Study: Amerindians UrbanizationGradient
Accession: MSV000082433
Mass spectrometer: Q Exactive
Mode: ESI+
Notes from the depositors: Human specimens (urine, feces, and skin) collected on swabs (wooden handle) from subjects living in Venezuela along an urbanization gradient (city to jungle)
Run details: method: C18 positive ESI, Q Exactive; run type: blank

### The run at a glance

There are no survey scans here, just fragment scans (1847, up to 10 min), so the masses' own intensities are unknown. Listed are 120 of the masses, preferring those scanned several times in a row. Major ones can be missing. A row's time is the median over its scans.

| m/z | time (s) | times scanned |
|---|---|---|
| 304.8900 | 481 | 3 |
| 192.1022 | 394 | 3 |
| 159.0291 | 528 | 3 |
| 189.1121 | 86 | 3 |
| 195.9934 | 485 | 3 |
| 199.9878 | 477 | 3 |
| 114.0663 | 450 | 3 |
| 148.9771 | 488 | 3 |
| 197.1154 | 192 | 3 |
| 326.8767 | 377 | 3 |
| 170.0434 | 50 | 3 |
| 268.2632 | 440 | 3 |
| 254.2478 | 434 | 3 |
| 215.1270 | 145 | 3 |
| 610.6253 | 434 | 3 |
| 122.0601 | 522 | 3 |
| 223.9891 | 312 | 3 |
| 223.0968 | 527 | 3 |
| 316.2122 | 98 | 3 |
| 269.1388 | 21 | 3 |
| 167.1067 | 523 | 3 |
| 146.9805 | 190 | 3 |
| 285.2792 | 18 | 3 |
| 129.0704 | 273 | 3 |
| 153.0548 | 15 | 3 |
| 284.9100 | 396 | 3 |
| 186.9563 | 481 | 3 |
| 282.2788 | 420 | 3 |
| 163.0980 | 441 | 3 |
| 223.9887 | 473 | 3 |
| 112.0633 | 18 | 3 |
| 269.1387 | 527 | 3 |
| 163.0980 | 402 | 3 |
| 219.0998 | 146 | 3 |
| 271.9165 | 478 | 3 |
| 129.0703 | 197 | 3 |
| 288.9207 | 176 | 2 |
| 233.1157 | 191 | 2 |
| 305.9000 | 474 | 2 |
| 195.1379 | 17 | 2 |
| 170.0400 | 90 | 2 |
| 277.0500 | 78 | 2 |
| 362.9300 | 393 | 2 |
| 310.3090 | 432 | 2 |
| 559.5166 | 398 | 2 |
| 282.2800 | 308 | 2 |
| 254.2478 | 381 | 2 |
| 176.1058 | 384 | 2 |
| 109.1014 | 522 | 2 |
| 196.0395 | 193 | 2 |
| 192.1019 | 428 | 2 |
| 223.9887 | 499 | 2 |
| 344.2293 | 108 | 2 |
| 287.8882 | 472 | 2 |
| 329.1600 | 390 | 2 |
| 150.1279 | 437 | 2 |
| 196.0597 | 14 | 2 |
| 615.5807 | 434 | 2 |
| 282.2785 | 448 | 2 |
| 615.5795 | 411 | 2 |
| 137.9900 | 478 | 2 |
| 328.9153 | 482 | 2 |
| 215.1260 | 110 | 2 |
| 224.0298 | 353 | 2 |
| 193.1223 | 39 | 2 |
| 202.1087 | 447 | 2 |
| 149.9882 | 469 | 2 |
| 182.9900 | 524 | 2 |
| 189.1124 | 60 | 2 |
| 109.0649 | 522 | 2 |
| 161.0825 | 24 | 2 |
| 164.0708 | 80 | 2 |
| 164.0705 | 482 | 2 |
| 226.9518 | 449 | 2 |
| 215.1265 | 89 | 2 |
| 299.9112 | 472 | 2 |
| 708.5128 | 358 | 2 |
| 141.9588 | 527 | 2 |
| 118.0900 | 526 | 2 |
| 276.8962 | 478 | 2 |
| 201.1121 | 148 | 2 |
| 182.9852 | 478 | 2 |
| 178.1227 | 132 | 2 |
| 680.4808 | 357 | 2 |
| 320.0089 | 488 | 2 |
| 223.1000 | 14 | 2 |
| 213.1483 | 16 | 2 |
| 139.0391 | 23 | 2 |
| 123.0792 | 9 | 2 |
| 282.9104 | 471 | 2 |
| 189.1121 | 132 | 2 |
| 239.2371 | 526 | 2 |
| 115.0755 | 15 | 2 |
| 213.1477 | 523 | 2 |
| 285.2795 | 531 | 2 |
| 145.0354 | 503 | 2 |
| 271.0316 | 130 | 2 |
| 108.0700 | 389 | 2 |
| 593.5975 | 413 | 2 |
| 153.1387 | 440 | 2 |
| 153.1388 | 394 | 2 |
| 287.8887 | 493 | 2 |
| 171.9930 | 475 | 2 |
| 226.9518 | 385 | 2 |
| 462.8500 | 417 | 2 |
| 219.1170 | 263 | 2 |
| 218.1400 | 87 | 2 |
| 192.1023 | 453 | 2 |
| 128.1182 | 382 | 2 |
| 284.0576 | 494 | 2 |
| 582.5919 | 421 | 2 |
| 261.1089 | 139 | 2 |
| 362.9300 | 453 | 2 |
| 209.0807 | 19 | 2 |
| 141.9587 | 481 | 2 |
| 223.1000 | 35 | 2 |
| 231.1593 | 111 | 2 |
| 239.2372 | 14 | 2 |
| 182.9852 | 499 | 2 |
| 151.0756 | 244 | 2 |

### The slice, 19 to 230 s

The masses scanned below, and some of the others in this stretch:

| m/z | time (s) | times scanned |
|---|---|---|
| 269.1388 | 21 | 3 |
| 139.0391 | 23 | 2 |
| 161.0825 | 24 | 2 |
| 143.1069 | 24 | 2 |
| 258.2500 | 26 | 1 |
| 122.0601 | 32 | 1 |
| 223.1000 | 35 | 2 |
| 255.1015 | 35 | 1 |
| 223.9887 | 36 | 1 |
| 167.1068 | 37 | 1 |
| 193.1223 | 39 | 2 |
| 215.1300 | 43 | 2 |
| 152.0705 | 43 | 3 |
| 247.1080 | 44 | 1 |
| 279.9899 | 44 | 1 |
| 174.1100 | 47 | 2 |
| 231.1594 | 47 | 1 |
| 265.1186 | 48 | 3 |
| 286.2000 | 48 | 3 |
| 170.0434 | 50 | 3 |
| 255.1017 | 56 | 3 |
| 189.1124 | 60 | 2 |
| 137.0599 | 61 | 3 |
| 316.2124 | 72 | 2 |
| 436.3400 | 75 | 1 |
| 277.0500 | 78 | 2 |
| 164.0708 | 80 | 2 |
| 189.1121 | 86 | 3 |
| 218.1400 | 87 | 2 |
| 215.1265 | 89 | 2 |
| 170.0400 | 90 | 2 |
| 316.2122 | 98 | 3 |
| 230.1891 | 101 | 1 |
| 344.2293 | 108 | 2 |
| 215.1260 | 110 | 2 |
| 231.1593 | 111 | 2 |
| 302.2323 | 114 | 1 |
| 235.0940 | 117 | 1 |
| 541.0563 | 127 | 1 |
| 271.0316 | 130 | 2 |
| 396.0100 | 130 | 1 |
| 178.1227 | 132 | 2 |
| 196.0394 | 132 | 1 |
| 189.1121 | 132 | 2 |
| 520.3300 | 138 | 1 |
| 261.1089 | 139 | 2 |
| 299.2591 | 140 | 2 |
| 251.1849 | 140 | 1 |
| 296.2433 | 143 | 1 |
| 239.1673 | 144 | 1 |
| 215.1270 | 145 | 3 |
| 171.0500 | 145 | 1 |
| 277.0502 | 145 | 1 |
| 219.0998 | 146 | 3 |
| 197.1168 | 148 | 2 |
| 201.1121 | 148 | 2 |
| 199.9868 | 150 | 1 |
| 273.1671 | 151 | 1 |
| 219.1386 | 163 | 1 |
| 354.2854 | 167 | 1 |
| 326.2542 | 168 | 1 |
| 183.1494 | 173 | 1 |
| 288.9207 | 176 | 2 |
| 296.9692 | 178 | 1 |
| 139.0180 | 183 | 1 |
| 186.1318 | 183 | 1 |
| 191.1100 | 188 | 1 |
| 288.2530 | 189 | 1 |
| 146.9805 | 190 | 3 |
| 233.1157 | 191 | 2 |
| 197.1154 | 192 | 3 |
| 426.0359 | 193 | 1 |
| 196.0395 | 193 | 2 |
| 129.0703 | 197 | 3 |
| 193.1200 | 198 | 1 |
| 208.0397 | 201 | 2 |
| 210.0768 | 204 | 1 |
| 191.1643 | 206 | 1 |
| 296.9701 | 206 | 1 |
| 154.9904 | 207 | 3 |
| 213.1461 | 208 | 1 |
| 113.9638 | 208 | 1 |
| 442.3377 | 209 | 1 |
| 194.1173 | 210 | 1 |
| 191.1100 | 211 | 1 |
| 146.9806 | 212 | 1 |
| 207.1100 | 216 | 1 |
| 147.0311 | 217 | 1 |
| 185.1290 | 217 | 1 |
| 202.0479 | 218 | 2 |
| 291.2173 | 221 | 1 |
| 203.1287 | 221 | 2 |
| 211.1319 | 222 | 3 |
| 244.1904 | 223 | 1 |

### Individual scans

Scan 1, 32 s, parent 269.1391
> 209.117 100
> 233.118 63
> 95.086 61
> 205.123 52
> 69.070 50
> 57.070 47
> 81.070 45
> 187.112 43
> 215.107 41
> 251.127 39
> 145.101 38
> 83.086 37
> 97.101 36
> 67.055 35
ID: The ion is C14H21O5+.
Assigned peaks: 57.070 C4H9+ | 67.055 C5H7+ | 69.070 C5H9+ | 81.070 C6H9+ | 83.086 C6H11+ | 95.086 C7H11+ | 97.101 C7H13+ | 145.101 C11H13+ | 187.112 C13H15O+ | 205.123 C13H17O2+ (CH2O2 + H2O lost) | 209.117 C12H17O3+ (C2H4O2 lost) | 215.107 C14H15O2+ (3 H2O lost) | 233.118 C14H17O3+ (2 H2O lost) | 251.127 C14H19O4+ (H2O lost)

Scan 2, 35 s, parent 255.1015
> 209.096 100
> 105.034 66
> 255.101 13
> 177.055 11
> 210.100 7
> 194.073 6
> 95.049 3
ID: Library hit: Ketoprofen; C16H14O3; [M+H]+; c1ccc(C(=O)c2ccccc2)cc1C(C)C(=O)O. Isomers are not excluded.
Assigned peaks: 105.034 C7H5O+ benzoyl | 177.055 C10H9O3+ (*C(=O)c1cccc(C(C)C(=O)O)c1) | 209.096 C15H13O+ (CH2O2 lost) | 255.101 precursor

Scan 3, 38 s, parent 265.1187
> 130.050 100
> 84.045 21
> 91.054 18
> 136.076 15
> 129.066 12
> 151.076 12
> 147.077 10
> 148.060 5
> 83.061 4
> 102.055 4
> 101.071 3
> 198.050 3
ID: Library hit: Phenylacetylglutamine; C13H16N2O4; [M+H]+; NC(=O)CCC(NC(=O)Cc1ccccc1)C(=O)O. Belongs to Organic acids and derivatives / Carboxylic acids and derivatives.
Assigned peaks: 83.061 C4H7N2+ | 84.045 C4H6NO+ | 91.054 C7H7+ benzyl/tropylium | 101.071 C4H9N2O+ | 102.055 C4H8NO2+ | 129.066 C5H9N2O2+ | 130.050 C5H8NO3+ (*C(CCC(N)=O)C(=O)O) | 136.076 C8H10NO+ (*NC(=O)Cc1ccccc1) | 147.077 C5H11N2O3+ (*NC(CCC(N)=O)C(=O)O)

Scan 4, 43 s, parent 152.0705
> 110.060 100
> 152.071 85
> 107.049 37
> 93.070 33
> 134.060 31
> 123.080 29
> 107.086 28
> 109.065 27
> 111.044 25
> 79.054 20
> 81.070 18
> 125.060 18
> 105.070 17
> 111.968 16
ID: The ion is C8H10NO2+.
Assigned peaks: 79.054 C6H7+ (C2H3NO2 lost) | 81.070 C6H9+ (C2HNO2 lost) | 93.070 C7H9+ (CHNO2 lost) | 107.049 C7H7O+ (CH3NO lost) | 109.065 C7H9O+ (HNCO lost) | 110.060 C6H8NO+ (C2H2O lost) | 111.044 C6H7O2+ (C2H3N lost) | 125.060 C7H9O2+ (HCN lost) | 134.060 C8H8NO+ (H2O lost) | 152.071 precursor

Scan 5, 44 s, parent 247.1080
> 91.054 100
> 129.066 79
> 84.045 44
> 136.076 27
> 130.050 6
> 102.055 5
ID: [M+H]+ of Antineoplaston A10 (C13H14N2O3); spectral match. O=C1CCC(NC(=O)Cc2ccccc2)C(=O)N1.
Assigned peaks: 84.045 C4H6NO+ | 91.054 C7H7+ benzyl/tropylium | 129.066 C5H9N2O2+ (*NC1CCC(=O)NC1=O) | 136.076 C8H10NO+ (*NC(=O)Cc1ccccc1)

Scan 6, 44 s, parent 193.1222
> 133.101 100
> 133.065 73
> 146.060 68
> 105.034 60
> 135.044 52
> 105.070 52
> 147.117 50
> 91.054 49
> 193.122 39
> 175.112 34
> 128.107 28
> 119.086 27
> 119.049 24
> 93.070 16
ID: The ion is C12H17O2+.
Ranked candidates: 0.27 Jasmonic acid, CCC=CCC1C(=O)CCC1CC(=O)O as [M+H-H2O]+ | 0.08 CC1(C)C2CC=C(C=CC(=O)O)C1C2 as [M+H]+ | 0.65 something else
Assigned peaks: 91.054 C7H7+ | 93.070 C7H9+ | 105.034 C7H5O+ (C5H12O lost) | 105.070 C8H9+ (C4H8O2 lost) | 119.049 C8H7O+ (C4H10O lost) | 119.086 C9H11+ (C3H6O2 lost) | 133.065 C9H9O+ (C3H8O lost) | 133.101 C10H13+ (C2H4O2 lost) | 135.044 C8H7O2+ (C4H10 lost) | 147.117 C11H15+ (CH2O2 lost) | 175.112 C12H15O+ (H2O lost) | 193.122 precursor

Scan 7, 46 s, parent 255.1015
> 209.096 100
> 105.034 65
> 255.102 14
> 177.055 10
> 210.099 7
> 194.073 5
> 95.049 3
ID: Ketoprofen, C16H14O3, [M+H]+, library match (level 2). SMILES C(=O)(O)C(C)c1cccc(C(=O)c2ccccc2)c1. (Benzenoids / Benzene and substituted derivatives).
Assigned peaks: 95.049 C6H7O+ | 105.034 C7H5O+ benzoyl | 177.055 C10H9O3+ (*C(=O)c1cccc(C(C)C(=O)O)c1) | 209.096 C15H13O+ (CH2O2 lost) | 255.102 precursor

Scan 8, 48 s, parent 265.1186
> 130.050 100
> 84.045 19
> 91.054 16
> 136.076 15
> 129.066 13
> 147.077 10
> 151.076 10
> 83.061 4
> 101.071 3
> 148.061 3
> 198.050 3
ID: [M+H]+, C13H16N2O4, C(=O)(O)C(CCC(N)=O)NC(=O)Cc1ccccc1, Phenylacetylglutamine [level 2] Isomers are not excluded.
Assigned peaks: 83.061 C4H7N2+ | 84.045 C4H6NO+ | 91.054 C7H7+ benzyl/tropylium | 101.071 C4H9N2O+ | 129.066 C5H9N2O2+ | 130.050 C5H8NO3+ (*C(CCC(N)=O)C(=O)O) | 136.076 C8H10NO+ (*NC(=O)Cc1ccccc1) | 147.077 C5H11N2O3+ (*NC(CCC(N)=O)C(=O)O)

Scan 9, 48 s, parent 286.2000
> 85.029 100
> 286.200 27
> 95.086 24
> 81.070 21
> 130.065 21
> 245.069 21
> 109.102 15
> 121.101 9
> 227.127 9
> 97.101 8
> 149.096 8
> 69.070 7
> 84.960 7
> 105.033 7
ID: The ion is C15H28NO4+. Likely class: Fatty Acyls.
Assigned peaks: 69.070 C5H9+ | 81.070 C6H9+ | 85.029 C4H5O2+ | 95.086 C7H11+ | 97.101 C7H13+ | 105.033 C7H5O+ | 109.102 C8H13+ | 121.101 C9H13+ | 130.065 C9H8N+ | 149.096 C10H13O+ | 227.127 C12H19O4+ (C3H9N lost) | 286.200 precursor

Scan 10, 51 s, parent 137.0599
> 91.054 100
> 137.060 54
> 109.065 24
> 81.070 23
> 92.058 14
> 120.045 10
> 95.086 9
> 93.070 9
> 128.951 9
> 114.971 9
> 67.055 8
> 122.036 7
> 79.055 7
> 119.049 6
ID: The ion is C8H9O2+.
Assigned peaks: 67.055 C5H7+ (C3H2O2 lost) | 79.055 C6H7+ (C2H2O2 lost) | 81.070 C6H9+ (C2O2 lost) | 91.054 C7H7+ (CH2O2 lost) | 93.070 C7H9+ (CO2 lost) | 109.065 C7H9O+ (CO lost) | 119.049 C8H7O+ (H2O lost) | 137.060 precursor

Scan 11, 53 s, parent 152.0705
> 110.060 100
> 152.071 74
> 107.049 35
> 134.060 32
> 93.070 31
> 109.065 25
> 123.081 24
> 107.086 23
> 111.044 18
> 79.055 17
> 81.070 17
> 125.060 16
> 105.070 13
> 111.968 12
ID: The ion is C8H10NO2+.
Assigned peaks: 79.055 C6H7+ (C2H3NO2 lost) | 81.070 C6H9+ (C2HNO2 lost) | 93.070 C7H9+ (CHNO2 lost) | 107.049 C7H7O+ (CH3NO lost) | 109.065 C7H9O+ (HNCO lost) | 110.060 C6H8NO+ (C2H2O lost) | 111.044 C6H7O2+ (C2H3N lost) | 125.060 C7H9O2+ (HCN lost) | 134.060 C8H8NO+ (H2O lost) | 152.071 precursor

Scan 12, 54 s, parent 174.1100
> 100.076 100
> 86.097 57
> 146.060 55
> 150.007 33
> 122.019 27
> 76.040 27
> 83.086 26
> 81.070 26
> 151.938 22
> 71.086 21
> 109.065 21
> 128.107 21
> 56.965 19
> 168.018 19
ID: The ion is C6H17NNaO3+. This ion alone may not settle the call.
Assigned peaks: 71.086 C5H11+ | 76.040 C2H6NO2+ | 81.070 C6H9+ | 83.086 C6H11+ | 86.097 C5H12N+ | 100.076 C5H10NO+

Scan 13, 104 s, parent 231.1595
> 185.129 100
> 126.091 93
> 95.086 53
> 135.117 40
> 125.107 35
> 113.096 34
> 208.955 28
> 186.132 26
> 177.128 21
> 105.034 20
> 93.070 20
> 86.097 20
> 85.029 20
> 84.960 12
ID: Precursor loses 3 H2O to 177.128. Fragments with one fitting formula: 125.107 C7H13N2+, 113.096 C7H13O+, 95.086 C7H11+, 86.097 C5H12N+, 85.029 C4H5O2+. Often a marker: 86.097 (leucine or isoleucine immonium); isomers are possible. No formula scored well. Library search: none.

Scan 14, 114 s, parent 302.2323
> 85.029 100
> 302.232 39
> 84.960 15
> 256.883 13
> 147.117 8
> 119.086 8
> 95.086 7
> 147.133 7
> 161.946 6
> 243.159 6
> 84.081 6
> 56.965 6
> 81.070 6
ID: Best ion formula, uncertain: C16H32NO4+.
Assigned peaks: 81.070 C6H9+ | 84.081 C5H10N+ | 85.029 C4H5O2+ | 95.086 C7H11+ | 119.086 C9H11+ | 147.117 C11H15+ | 243.159 C13H23O4+ (C3H9N lost) | 302.232 precursor

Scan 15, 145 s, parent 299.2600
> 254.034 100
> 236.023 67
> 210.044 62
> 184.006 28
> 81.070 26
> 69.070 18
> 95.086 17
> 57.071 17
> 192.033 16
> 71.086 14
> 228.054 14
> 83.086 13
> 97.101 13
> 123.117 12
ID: Likely formula C18H34O3 ([M+H]+, ion C18H35O3+). Much of the strong signal is not assigned to this ion.

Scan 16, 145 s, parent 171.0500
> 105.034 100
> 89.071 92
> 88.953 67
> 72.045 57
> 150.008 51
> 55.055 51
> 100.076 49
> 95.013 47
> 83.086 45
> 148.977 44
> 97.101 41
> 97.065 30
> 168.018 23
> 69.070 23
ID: Fragments with one fitting formula: 100.076 C5H10NO+, 72.045 C3H6NO+. No formula scored well. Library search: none.

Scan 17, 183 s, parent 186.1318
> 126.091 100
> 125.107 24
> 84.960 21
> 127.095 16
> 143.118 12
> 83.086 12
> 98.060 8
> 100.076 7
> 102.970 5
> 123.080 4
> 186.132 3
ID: Likely formula C9H16N2O2 ([M+H]+, ion C9H17N2O2+). The selected precursor is its M+1 isotope peak.

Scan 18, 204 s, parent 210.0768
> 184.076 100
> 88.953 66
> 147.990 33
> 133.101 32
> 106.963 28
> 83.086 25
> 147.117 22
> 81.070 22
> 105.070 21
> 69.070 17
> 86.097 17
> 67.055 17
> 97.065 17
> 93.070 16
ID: Fragments with one fitting formula: 105.070 C8H9+, 97.065 C6H9O+, 93.070 C7H9+, 83.086 C6H11+, 81.070 C6H9+, 69.070 C5H9+, 67.055 C5H7+. No formula scored well. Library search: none.

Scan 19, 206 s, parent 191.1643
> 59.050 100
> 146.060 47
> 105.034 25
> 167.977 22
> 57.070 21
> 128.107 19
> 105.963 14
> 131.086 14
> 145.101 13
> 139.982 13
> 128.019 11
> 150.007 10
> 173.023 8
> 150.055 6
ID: Likely formula C10H22O3 ([M+H]+, ion C10H23O3+). Much of the strong signal is not assigned to this ion.

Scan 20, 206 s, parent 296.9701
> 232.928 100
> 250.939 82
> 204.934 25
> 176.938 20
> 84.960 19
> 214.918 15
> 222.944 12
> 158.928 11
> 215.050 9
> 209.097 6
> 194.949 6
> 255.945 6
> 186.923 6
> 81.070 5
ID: Likely inorganic or metal-containing ion.

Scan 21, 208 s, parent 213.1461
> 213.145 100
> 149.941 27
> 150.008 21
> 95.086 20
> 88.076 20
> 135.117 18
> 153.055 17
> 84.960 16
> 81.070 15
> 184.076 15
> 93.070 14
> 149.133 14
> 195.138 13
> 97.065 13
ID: Elutes with scan 19, and the two masses fit one molecule, C10H22O3, as [M+H]+ there and [M+Na]+ here. From this scan alone: No formula scored well. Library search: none.

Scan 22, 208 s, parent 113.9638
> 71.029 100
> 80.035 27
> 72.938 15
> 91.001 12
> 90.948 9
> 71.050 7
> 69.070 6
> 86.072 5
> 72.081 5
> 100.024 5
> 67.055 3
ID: No formula scored well. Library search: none.

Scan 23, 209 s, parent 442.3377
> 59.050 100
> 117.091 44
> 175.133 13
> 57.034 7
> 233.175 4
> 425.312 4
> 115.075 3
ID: [M+NH4]+ of C21H44O8, probably PPG (7), CC(O)COC(C)COC(C)COC(C)COC(C)COC(C)COC(C)CO. Likely class: Organooxygen compounds.
Ranked candidates for C21H44O8 [M+NH4]+: 0.86 PPG (7), CC(O)COC(C)COC(C)COC(C)COC(C)COC(C)COC(C)CO | 0.03 CC(O)COCC(C)OCC(C)OCC(C)OCC(C)OCC(C)OCC(C)O | 0.11 something else
Assigned peaks: 57.034 C3H5O+ | 59.050 C3H7O+ | 117.091 C6H13O2+ | 175.133 C9H19O3+

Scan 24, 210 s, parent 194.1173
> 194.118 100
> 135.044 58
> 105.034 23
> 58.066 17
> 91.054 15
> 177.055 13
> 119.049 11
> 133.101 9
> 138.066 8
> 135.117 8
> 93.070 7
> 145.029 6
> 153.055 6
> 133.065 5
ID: Best ion formula, uncertain: C11H16NO2+.
Assigned peaks: 58.066 C3H8N+ | 91.054 C7H7+ | 93.070 C7H9+ | 105.034 C7H5O+ (C4H11NO lost) | 119.049 C8H7O+ (C3H9NO lost) | 133.065 C9H9O+ (C2H7NO lost) | 133.101 C10H13+ (CH3NO2 lost) | 135.044 C8H7O2+ (C3H9N lost) | 135.117 C10H15+ (CHNO2 lost) | 194.118 precursor

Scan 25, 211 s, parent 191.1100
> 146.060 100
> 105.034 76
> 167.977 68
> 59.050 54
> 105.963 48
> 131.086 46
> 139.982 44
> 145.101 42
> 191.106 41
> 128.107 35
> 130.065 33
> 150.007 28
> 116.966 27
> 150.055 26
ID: Fragments with one fitting formula: 128.107 C7H14NO+, 59.050 C3H7O+. No formula scored well. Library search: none.

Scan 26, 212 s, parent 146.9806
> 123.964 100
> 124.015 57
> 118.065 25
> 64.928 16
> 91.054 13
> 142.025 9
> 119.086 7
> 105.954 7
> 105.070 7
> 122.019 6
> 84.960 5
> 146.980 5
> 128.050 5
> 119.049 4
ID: No formula scored well. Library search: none.

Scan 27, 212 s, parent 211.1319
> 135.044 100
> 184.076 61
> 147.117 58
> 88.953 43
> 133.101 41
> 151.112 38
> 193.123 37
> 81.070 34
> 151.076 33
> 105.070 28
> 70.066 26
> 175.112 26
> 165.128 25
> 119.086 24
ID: Precursor loses C2H4O2 to 151.112. Fragments with one fitting formula: 165.128 C11H17O+, 151.112 C10H15O+, 147.117 C11H15+, 133.101 C10H13+, 119.086 C9H11+, 105.070 C8H9+, 81.070 C6H9+. No formula scored well. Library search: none.

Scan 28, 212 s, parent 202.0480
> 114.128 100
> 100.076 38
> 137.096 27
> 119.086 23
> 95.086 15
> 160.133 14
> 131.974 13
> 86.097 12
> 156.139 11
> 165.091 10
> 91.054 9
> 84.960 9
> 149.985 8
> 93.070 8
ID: Fragments with one fitting formula: 93.070 C7H9+, 91.054 C7H7+. No formula scored well. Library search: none.

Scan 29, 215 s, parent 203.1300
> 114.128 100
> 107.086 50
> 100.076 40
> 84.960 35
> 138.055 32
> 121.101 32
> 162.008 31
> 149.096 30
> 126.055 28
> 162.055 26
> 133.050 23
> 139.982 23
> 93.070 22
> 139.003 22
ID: Fragments with one fitting formula: 133.050 C5H9O4+, 114.128 C7H16N+. No formula scored well. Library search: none.

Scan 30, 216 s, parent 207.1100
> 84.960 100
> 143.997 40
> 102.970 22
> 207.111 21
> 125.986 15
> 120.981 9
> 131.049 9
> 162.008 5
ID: Best ion formula, uncertain: C9H16N2NaO2+. This ion alone may not settle the call. Much of the strong signal is not assigned to this ion.

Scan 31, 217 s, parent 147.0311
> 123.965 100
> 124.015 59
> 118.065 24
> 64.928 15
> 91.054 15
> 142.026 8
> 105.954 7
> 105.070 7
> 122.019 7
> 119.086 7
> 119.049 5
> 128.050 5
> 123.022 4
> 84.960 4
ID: No formula scored well. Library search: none.

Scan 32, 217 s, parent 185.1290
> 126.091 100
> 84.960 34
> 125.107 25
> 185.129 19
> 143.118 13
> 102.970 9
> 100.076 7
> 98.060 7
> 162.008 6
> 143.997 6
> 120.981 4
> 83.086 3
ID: Likely formula C9H16N2O2 ([M+H]+, ion C9H17N2O2+).
Ranked candidates for C9H16N2O2 [M+H]+: 0.51 N-[3-(2-oxopyrrolidin-1-yl)propyl]acetamide, CC(=O)NCCCN1CCCC1=O | 0.49 something else
Assigned peaks: 98.060 C5H8NO+ (C4H9NO lost) | 100.076 C5H10NO+ (C4H7NO lost) | 125.107 C7H13N2+ (C2H4O2 lost) | 126.091 C7H12NO+ (C2H5NO lost) | 143.118 C7H15N2O+ (C2H2O lost) | 185.129 precursor

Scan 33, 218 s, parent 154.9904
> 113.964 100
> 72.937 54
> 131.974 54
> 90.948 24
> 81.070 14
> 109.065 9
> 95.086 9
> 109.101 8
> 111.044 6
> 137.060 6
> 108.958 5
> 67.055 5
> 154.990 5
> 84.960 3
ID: Likely inorganic or metal-containing ion.

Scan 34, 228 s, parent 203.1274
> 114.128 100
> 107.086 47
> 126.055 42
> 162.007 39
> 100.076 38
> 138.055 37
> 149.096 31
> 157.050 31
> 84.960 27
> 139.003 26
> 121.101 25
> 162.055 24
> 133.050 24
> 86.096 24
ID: Precursor loses 3 H2O to 149.096. Fragments with one fitting formula: 133.050 C5H9O4+, 86.096 C5H12N+. Often a marker: 86.096 (leucine or isoleucine immonium); isomers are possible. No formula scored well. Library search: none.

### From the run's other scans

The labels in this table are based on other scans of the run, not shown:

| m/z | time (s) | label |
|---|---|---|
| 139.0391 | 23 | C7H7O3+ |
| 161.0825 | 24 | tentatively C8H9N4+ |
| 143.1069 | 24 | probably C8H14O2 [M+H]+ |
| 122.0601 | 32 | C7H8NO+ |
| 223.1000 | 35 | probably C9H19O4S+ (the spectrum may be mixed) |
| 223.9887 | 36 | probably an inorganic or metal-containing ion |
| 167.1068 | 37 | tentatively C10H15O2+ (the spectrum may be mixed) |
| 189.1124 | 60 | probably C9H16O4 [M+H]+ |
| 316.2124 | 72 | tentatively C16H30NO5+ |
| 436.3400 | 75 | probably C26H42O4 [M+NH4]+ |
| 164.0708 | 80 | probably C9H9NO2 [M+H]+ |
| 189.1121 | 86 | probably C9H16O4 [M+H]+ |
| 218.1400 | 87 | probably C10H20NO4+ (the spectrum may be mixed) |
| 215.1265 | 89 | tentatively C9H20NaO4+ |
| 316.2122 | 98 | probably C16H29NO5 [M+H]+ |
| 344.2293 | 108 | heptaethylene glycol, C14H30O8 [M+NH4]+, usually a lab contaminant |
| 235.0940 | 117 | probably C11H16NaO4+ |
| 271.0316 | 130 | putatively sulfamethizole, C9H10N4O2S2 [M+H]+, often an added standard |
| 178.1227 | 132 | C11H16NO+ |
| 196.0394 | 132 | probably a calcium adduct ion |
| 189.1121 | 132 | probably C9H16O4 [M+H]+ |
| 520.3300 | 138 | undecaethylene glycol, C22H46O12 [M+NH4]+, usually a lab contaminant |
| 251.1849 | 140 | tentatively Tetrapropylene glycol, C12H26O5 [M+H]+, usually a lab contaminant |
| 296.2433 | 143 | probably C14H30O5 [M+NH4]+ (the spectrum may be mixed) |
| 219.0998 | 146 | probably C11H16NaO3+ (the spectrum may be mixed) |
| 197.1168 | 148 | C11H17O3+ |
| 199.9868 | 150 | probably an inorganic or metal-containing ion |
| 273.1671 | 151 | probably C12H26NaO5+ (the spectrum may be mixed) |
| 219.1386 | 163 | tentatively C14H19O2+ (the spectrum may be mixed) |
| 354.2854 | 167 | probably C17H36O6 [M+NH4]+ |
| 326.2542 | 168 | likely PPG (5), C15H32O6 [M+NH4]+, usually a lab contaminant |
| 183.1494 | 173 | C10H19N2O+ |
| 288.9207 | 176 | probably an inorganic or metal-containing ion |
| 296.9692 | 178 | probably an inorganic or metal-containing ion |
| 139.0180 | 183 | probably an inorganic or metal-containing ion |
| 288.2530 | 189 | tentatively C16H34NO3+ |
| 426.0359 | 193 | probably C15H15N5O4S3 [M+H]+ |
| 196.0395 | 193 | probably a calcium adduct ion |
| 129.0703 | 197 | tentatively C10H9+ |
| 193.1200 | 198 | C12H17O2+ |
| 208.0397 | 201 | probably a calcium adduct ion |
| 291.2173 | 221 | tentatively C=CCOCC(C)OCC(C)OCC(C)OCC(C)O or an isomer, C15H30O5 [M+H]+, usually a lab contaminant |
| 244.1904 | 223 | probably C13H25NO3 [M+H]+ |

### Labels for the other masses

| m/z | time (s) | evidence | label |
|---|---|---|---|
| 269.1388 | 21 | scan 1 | C14H21O5+ |
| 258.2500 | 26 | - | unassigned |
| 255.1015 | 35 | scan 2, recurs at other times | putatively Ketoprofen, C16H14O3 [M+H]+ (perhaps background, or a peak's tail) |
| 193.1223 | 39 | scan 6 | C12H17O2+ |
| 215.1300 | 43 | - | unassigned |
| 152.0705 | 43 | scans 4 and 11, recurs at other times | C8H10NO2+ (perhaps background, or a peak's tail) |
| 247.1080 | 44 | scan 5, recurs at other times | putatively Antineoplaston A10, C13H14N2O3 [M+H]+ (perhaps background, or a peak's tail) |
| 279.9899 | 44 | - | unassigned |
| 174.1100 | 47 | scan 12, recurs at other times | probably C6H17NNaO3+ (perhaps background, or a peak's tail) |
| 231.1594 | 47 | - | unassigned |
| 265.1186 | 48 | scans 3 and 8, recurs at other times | putatively Phenylacetylglutamine, C13H16N2O4 [M+H]+ (perhaps background, or a peak's tail) |
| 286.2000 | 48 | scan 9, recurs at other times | C15H28NO4+ (perhaps background, or a peak's tail) |
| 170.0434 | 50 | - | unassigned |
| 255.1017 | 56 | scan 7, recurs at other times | putatively Ketoprofen, C16H14O3 [M+H]+ (perhaps background, or a peak's tail) |
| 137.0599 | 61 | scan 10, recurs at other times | C8H9O2+ (perhaps background, or a peak's tail) |
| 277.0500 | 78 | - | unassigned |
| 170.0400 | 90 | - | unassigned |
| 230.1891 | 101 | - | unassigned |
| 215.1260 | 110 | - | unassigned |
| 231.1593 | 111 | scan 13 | unassigned |
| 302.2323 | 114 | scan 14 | tentatively C16H32NO4+ |
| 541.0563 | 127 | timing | probably [2M+H]+ of the molecule that gives 271.0316 (putatively sulfamethizole), often an added standard |
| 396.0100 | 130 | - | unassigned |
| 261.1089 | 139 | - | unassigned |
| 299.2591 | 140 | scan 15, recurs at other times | probably C18H34O3 [M+H]+ (the spectrum may be mixed) (perhaps background, or a peak's tail) |
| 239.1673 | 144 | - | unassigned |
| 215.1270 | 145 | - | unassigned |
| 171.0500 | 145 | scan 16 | unassigned |
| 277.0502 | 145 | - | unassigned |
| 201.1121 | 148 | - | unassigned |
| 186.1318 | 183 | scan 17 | perhaps an isotope peak of C9H17N2O2+ |
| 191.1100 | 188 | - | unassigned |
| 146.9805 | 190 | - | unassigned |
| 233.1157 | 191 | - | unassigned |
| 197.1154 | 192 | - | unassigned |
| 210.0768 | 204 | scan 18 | unassigned |
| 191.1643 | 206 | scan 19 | probably C10H22O3 [M+H]+ (the spectrum may be mixed) |
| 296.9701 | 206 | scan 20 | probably an inorganic or metal-containing ion |
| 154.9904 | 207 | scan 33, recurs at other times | probably an inorganic or metal-containing ion (perhaps background, or a peak's tail) |
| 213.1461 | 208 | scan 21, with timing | probably [M+Na]+ of the molecule that gives 191.1643 (C10H22O3) |
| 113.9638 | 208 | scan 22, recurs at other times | unassigned (perhaps background, or a peak's tail) |
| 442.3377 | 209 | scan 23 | likely PPG (7), C21H44O8 [M+NH4]+, usually a lab contaminant |
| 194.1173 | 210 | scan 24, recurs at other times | tentatively C11H16NO2+ (perhaps background, or a peak's tail) |
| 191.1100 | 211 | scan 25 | unassigned |
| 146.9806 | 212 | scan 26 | unassigned |
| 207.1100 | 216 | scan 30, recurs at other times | tentatively C9H16N2NaO2+ (the spectrum may be mixed) (perhaps background, or a peak's tail) |
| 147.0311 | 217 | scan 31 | unassigned |
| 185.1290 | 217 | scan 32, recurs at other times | probably C9H16N2O2 [M+H]+ (perhaps background, or a peak's tail) |
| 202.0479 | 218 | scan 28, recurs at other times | unassigned (perhaps background, or a peak's tail) |
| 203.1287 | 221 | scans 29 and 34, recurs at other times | unassigned (perhaps background, or a peak's tail) |
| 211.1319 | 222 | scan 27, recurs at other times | unassigned (perhaps background, or a peak's tail) |

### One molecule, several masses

- At 130 s, 2 masses probably come from one molecule, putatively sulfamethizole (C9H10N4O2S2), often an added standard: 271.0316 [M+H]+ and 541.0563 [2M+H]+.
- At 206 s, 2 masses probably come from one molecule, C10H22O3: 191.1643 [M+H]+ and 213.1461 [M+Na]+.